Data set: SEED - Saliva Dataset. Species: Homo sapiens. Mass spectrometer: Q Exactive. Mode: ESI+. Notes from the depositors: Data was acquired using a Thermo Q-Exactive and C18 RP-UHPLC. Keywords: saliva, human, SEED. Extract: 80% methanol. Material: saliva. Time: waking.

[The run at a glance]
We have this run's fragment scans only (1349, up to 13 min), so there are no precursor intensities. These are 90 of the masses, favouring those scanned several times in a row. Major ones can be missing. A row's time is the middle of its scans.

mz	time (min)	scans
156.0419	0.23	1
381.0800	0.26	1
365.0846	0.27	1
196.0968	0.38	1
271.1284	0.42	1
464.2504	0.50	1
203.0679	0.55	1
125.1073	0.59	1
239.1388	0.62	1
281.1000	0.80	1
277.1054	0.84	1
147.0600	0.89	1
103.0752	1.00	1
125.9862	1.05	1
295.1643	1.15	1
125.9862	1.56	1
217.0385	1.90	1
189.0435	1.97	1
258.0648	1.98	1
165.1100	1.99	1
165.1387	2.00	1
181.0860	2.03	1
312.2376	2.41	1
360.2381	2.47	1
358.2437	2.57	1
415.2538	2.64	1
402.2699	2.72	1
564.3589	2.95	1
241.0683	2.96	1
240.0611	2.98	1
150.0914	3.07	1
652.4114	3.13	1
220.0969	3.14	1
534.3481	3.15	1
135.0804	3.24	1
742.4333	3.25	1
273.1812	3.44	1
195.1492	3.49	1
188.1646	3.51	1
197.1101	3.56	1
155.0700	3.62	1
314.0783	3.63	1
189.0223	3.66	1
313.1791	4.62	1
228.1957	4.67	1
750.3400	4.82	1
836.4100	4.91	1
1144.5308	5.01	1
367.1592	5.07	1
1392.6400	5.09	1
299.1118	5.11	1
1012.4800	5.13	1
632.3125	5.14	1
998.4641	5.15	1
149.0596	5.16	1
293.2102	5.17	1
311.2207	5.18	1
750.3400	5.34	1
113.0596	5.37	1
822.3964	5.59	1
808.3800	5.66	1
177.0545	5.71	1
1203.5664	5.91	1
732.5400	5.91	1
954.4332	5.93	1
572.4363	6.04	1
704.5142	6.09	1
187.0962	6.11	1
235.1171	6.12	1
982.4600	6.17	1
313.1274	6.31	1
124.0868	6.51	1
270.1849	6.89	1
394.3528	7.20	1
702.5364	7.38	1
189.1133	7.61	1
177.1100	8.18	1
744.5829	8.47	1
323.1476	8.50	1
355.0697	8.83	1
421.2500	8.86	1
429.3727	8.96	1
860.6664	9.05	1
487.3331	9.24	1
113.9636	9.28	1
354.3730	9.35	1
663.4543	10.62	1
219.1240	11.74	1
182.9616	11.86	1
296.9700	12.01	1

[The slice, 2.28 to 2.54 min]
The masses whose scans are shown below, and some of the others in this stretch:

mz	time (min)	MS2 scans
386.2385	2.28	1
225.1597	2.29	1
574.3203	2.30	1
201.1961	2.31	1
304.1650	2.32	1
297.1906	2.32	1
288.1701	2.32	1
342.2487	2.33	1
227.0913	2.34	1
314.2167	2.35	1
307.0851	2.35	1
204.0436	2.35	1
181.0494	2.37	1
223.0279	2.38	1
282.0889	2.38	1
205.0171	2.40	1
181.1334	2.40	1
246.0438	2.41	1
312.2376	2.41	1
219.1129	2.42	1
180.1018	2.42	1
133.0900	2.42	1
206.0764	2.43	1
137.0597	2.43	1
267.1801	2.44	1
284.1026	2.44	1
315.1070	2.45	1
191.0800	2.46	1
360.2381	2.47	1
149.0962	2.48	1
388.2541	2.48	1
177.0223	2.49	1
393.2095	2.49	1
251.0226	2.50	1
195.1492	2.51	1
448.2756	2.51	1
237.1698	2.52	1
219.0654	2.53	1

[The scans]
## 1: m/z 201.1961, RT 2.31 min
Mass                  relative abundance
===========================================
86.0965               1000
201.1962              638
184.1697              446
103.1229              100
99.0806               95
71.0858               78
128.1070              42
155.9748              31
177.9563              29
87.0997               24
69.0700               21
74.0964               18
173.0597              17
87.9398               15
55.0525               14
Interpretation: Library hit: CCCCCC(=O)NCCCCCN; C11H24N2O; [M+H]+.
Peaks:
  69.0700: C5H9+
  71.0858: C5H11+ from *CCCCC
  86.0965: C5H12N+ from *CCCCCN
  99.0806: C6H11O+ from *C(=O)CCCCC
  103.1229: C5H15N2+ from *NCCCCCN
  128.1070: C7H14NO+ from *CNC(=O)CCCCC
  184.1697: C11H22NO+
  201.1962: C11H25N2O+ (precursor)

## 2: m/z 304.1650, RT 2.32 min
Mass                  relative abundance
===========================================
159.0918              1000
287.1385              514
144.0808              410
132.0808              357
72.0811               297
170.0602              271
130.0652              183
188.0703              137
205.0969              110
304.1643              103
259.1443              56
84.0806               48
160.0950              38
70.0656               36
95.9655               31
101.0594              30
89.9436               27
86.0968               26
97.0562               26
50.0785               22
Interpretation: [M+H]+ of C16H21N3O3; probably tryptophylvaline, CC(C)C(NC(=O)C(N)Cc1c[nH]c2ccccc12)C(=O)O or a near isomer. (p = 0.74). Class: Carboxylic acids and derivatives.
Peaks:
  72.0811: C4H10N+
  84.0806: C5H10N+
  130.0652: C9H8N+
  132.0808: C9H10N+
  144.0808: C10H10N+
  159.0918: C10H11N2+
  170.0602: C11H8NO+
  188.0703: C11H10NO2+
  205.0969: C11H13N2O2+
  259.1443: C15H19N2O2+
  287.1385: C16H19N2O3+
  304.1643: C16H22N3O3+ (precursor)

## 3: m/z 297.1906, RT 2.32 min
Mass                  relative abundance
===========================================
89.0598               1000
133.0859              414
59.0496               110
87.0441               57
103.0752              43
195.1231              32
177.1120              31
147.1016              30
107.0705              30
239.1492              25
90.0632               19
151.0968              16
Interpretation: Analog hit: Tetraethyleneglycol monobutyl ether | CCCCOCCOCCOCCOCCO | [M+H]+ | delta +46.0055 | +CH2O2. 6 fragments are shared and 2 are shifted. So [M+H]+ of C13H28O7. The scaffold is a hypothesis.
Peaks:
  59.0496: C3H7O+
  87.0441: C4H7O2+
  89.0598: C4H9O2+
  103.0752: C5H11O2+
  107.0705: C4H11O3+
  133.0859: C6H13O3+
  147.1016: C7H15O3+
  151.0968: C6H15O4+
  177.1120: C8H17O4+
  195.1231: C8H19O5+

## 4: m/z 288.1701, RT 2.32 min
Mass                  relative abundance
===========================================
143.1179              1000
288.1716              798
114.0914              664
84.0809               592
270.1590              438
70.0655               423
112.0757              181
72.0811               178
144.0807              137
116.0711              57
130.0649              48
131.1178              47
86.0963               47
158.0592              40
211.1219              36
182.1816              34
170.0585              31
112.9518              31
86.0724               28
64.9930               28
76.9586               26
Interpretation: Ion C16H22N3O2+, likely [M+H]+ of C16H21N3O2; structure open. (p = 0.79).
Peaks:
  70.0655: C4H8N+
  72.0811: C4H10N+
  84.0809: C5H10N+
  86.0963: C5H12N+
  112.0757: C6H10NO+
  114.0914: C6H12NO+
  116.0711: C5H10NO2+
  130.0649: C9H8N+
  131.1178: C6H15N2O+
  143.1179: C7H15N2O+
  144.0807: C10H10N+
  288.1716: C16H22N3O2+ (precursor)

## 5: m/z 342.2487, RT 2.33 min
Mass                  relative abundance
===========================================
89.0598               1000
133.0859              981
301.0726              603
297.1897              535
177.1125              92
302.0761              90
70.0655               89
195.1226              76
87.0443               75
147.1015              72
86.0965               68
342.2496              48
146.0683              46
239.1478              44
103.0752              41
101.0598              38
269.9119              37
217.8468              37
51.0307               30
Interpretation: Ion C15H36NO7+, likely [M+NH4]+ of C15H32O7; structure open. This scan alone may not settle the call. (p = 0.73).
Peaks:
  87.0443: C4H7O2+
  89.0598: C4H9O2+
  103.0752: C5H11O2+
  133.0859: C6H13O3+
  147.1015: C7H15O3+
  177.1125: C8H17O4+
  195.1226: C8H19O5+
  297.1897: C13H29O7+
  342.2496: C15H36NO7+ (precursor)
Chance of each structure for C15H32O7 [M+NH4]+:
  CC(C)OCCOCCOCCOCCOCCOCCO: 0.10
  CCCOCCOCCOCCOCCOCCOCCO: 0.03
  none of these: 0.87

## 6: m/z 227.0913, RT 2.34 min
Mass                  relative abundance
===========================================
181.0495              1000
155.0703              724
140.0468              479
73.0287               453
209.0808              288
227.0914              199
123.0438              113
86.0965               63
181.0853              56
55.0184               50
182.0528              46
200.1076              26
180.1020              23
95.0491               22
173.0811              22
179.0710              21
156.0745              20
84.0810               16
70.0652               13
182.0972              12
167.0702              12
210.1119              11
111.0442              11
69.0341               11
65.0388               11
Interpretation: Likely COc1cc(C(=O)CCO)cc(OC)c1O (C11H14O5, [M+H]+). (p = 0.73). Class: Organooxygen compounds.
Peaks:
  55.0184: C3H3O+
  73.0287: C3H5O2+
  123.0438: C7H7O2+
  140.0468: C7H8O3+•
  155.0703: C8H11O3+ from *c1cc(OC)c(O)c(OC)c1
  181.0495: C9H9O4+
  181.0853: C10H13O3+
  209.0808: C11H13O4+
  227.0914: C11H15O5+ (precursor)
Chance of each structure for C11H14O5 [M+H]+:
  COc1cc(C(=O)CCO)cc(OC)c1O: 0.73
  none of these: 0.27

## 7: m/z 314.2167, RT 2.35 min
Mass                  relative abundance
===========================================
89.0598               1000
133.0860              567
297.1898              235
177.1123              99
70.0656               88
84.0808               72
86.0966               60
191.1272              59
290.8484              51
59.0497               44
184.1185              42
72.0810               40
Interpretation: Appears at about the same time as scan 3, and the two masses fit one molecule, C13H28O7, as [M+H]+ there and [M+NH4]+ here. That would make the ion C13H32NO7+.
Peaks:
  59.0497: C3H7O+
  89.0598: C4H9O2+
  133.0860: C6H13O3+
  297.1898: C13H29O7+

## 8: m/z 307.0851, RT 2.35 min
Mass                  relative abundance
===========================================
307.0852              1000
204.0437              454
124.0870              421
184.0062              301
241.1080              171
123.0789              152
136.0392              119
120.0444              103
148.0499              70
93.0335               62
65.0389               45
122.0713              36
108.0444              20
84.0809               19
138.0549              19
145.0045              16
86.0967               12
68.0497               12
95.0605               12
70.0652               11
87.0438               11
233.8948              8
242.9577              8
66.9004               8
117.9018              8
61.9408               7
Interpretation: Likely Cc1cc(C)nc(NS(=O)(=O)c2ccc(NC=O)cc2)n1 (C13H14N4O3S, [M+H]+). (p = 0.73). Class: Benzene and substituted derivatives.
Peaks:
  65.0389: C5H5+
  84.0809: C5H10N+
  93.0335: C6H5O+
  108.0444: C6H6NO+
  120.0444: C7H6NO+ from *c1ccc(NC=O)cc1
  122.0713: C6H8N3+ from *Nc1nc(C)cc(C)n1
  123.0789: C6H9N3+•
  124.0870: C6H10N3+ from *Nc1nc(C)cc(C)n1
  136.0392: C7H6NO2+
  138.0549: C7H8NO2+
  148.0499: C7H6N3O+
  184.0062: C7H6NO3S+ from *S(=O)(=O)c1ccc(NC=O)cc1
  204.0437: C6H10N3O3S+
  241.1080: C13H13N4O+
  307.0852: C13H15N4O3S+ (precursor)
Chance of each structure for C13H14N4O3S [M+H]+:
  Cc1cc(C)nc(NS(=O)(=O)c2ccc(NC=O)cc2)n1: 0.73
  none of these: 0.27

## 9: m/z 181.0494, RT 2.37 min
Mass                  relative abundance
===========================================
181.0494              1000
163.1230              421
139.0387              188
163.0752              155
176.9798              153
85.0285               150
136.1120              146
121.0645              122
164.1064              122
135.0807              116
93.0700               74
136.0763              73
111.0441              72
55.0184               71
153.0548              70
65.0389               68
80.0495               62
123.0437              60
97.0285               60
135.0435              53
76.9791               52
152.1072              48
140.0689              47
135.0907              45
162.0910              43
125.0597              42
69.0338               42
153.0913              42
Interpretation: Ion formula C9H9O4+; adduct and structure open. May be an in-source fragment.

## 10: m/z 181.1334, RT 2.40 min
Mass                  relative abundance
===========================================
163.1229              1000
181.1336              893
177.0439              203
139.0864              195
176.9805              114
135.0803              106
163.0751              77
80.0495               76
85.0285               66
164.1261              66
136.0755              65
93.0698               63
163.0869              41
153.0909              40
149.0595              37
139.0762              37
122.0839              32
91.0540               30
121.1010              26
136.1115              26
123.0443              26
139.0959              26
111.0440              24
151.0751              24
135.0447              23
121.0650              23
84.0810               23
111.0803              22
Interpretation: Ion C10H17N2O+, likely [M+H]+ of C10H16N2O; structure open. (p = 0.84).
Peaks:
  80.0495: C5H6N+
  93.0698: C7H9+
  135.0803: C9H11O+
  136.0755: C8H10NO+
  139.0864: C7H11N2O+
  163.1229: C10H15N2+
  181.1336: C10H17N2O+ (precursor)

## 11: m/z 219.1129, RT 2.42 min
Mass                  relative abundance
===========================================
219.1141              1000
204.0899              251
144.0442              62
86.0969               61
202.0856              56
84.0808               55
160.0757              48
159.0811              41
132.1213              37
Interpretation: Ion formula C12H15N2O2+; adduct and structure open. (p = 0.99).
Peaks:
  84.0808: C5H10N+
  144.0442: C9H6NO+
  159.0811: C11H11O+
  160.0757: C10H10NO+
  202.0856: C12H12NO2+
  204.0899: C11H12N2O2+•
  219.1141: C12H15N2O2+ (precursor)

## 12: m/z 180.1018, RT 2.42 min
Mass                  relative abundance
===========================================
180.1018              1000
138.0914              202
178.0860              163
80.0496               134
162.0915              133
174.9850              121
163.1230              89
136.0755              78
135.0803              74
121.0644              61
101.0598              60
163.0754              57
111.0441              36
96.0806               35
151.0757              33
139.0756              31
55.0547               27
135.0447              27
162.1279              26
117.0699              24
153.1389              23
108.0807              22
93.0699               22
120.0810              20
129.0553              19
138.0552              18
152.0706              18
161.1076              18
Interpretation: Ion formula C10H14NO2+; adduct and structure open. (p = 1.00).
Peaks:
  55.0547: C4H7+
  80.0496: C5H6N+
  93.0699: C7H9+
  96.0806: C6H10N+
  101.0598: C5H9O2+
  108.0807: C7H10N+
  111.0441: C6H7O2+
  117.0699: C9H9+
  120.0810: C8H10N+
  121.0644: C8H9O+
  135.0447: C8H7O2+
  135.0803: C9H11O+
  136.0755: C8H10NO+
  138.0552: C7H8NO2+
  138.0914: C8H12NO+
  139.0756: C8H11O2+
  151.0757: C9H11O2+
  152.0706: C8H10NO2+
  162.0915: C10H12NO+
  163.0754: C10H11O2+
  180.1018: C10H14NO2+ (precursor)

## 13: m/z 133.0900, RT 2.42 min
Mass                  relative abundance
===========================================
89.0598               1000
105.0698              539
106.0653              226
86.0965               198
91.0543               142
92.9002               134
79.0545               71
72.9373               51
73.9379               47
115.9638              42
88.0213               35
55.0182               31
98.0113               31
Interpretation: Low-mass fragments fit 106.0653 C7H8N+, 105.0698 C8H9+, 91.0543 C7H7+, 79.0545 C6H7+.

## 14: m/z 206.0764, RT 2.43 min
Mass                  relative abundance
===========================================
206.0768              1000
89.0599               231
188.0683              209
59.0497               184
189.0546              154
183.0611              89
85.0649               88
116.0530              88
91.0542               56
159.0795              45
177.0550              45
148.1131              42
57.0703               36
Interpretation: Low-mass fragments fit 91.0542 C7H7+.

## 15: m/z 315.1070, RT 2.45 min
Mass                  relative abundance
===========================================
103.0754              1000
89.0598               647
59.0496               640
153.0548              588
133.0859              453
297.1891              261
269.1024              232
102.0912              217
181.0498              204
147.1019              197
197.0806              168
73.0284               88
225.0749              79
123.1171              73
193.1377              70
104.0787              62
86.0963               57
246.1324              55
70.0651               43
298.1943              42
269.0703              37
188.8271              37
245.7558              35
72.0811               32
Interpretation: Ion formula probably C14H19O8+. (p = 0.51).
Peaks:
  59.0496: C3H7O+
  73.0284: C3H5O2+
  89.0598: C4H9O2+
  103.0754: C5H11O2+
  123.1171: C9H15+
  133.0859: C6H13O3+
  147.1019: C7H15O3+
  153.0548: C8H9O3+
  181.0498: C9H9O4+
  197.0806: C10H13O4+
  225.0749: C11H13O5+
  269.1024: C13H17O6+

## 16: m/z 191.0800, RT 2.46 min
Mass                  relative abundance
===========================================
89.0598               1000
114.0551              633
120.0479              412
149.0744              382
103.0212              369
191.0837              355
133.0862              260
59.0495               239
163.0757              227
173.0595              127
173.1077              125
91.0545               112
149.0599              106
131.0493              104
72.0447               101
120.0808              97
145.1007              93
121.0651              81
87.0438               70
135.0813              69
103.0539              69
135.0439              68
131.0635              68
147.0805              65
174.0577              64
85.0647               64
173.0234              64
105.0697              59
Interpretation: Low-mass fragments fit 133.0862 C6H13O3+, 121.0651 C8H9O+, 120.0808 C8H10N+, 114.0551 C5H8NO2+, 105.0697 C8H9+, 103.0539 C8H7+, 91.0545 C7H7+, 89.0598 C4H9O2+, 87.0438 C4H7O2+, 85.0647 C5H9O+, 72.0447 C3H6NO+, 59.0495 C3H7O+.

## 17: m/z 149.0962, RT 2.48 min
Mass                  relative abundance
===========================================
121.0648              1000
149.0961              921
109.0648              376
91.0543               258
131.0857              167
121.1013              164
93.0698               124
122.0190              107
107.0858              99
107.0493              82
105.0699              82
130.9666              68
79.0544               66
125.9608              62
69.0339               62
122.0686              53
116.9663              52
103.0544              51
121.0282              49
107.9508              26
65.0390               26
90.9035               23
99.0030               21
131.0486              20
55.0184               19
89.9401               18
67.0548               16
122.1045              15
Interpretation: Ion formula C10H13O+; adduct and structure open. (p = 1.00).
Peaks:
  69.0339: C4H5O+
  79.0544: C6H7+
  91.0543: C7H7+
  93.0698: C7H9+
  103.0544: C8H7+
  105.0699: C8H9+
  107.0493: C7H7O+
  107.0858: C8H11+
  109.0648: C7H9O+
  121.0648: C8H9O+
  121.1013: C9H13+
  131.0857: C10H11+
  149.0961: C10H13O+ (precursor)

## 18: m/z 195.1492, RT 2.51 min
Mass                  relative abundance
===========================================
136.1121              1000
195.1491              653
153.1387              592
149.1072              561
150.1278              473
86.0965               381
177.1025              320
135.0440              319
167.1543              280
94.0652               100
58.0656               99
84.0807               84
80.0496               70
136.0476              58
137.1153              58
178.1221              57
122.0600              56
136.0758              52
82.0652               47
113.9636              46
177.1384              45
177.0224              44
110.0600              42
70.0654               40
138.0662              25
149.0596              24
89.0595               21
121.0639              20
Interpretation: Ion formula probably C11H19N2O+. (p = 0.83).
Peaks:
  58.0656: C3H8N+
  80.0496: C5H6N+
  82.0652: C5H8N+
  84.0807: C5H10N+
  86.0965: C5H12N+
  94.0652: C6H8N+
  110.0600: C6H8NO+
  122.0600: C7H8NO+
  136.0758: C8H10NO+
  136.1121: C9H14N+
  149.1072: C9H13N2+
  150.1278: C10H16N+
  153.1387: C9H17N2+
  167.1543: C10H19N2+
  177.1384: C11H17N2+
  178.1221: C11H16NO+
  195.1491: C11H19N2O+ (precursor)

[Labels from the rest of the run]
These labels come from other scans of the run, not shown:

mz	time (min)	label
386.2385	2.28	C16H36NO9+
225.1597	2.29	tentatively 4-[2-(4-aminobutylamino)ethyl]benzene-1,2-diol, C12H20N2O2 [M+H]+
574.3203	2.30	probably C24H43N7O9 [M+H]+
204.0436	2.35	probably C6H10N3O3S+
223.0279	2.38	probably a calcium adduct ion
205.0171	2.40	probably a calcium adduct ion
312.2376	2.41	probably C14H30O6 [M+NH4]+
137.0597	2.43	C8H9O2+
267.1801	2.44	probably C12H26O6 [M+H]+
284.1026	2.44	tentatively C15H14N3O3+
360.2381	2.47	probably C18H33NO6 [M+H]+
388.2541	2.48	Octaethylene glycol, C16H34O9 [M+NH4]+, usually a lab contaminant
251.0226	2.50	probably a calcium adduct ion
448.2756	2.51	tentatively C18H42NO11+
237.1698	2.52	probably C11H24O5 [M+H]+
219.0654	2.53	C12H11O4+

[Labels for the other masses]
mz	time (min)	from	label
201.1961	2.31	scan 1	putatively CCCCCC(=O)NCCCCCN, C11H24N2O [M+H]+
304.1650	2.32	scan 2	likely tryptophylvaline or an isomer, C16H21N3O3 [M+H]+
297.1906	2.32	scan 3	probably C13H28O7 [M+H]+
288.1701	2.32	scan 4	probably C16H21N3O2 [M+H]+
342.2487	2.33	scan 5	probably C15H32O7 [M+NH4]+
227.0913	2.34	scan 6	likely COc1cc(C(=O)CCO)cc(OC)c1O, C11H14O5 [M+H]+
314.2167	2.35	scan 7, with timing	probably [M+NH4]+ of the molecule that gives 297.1906 (C13H28O7)
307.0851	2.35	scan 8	likely Cc1cc(C)nc(NS(=O)(=O)c2ccc(NC=O)cc2)n1, C13H14N4O3S [M+H]+
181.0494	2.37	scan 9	probably C9H9O4+
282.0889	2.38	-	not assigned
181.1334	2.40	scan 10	probably C10H16N2O [M+H]+
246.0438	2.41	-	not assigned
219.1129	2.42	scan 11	C12H15N2O2+
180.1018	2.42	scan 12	C10H14NO2+
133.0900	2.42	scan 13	not assigned
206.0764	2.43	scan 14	not assigned
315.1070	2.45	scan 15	tentatively C14H19O8+
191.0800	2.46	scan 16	not assigned
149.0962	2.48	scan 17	C10H13O+
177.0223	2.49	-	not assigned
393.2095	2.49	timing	probably [M+Na]+ of the molecule that gives 388.2541 (Octaethylene glycol), usually a lab contaminant
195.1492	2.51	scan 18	tentatively C11H19N2O+

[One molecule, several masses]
- At 2.32 min, 2 masses probably come from one molecule, C13H28O7: 297.1906 [M+H]+ and 314.2167 [M+NH4]+.
- At 2.48 min, 2 masses probably come from one molecule, Octaethylene glycol (C16H34O9), usually a lab contaminant: 388.2541 [M+NH4]+ and 393.2095 [M+Na]+.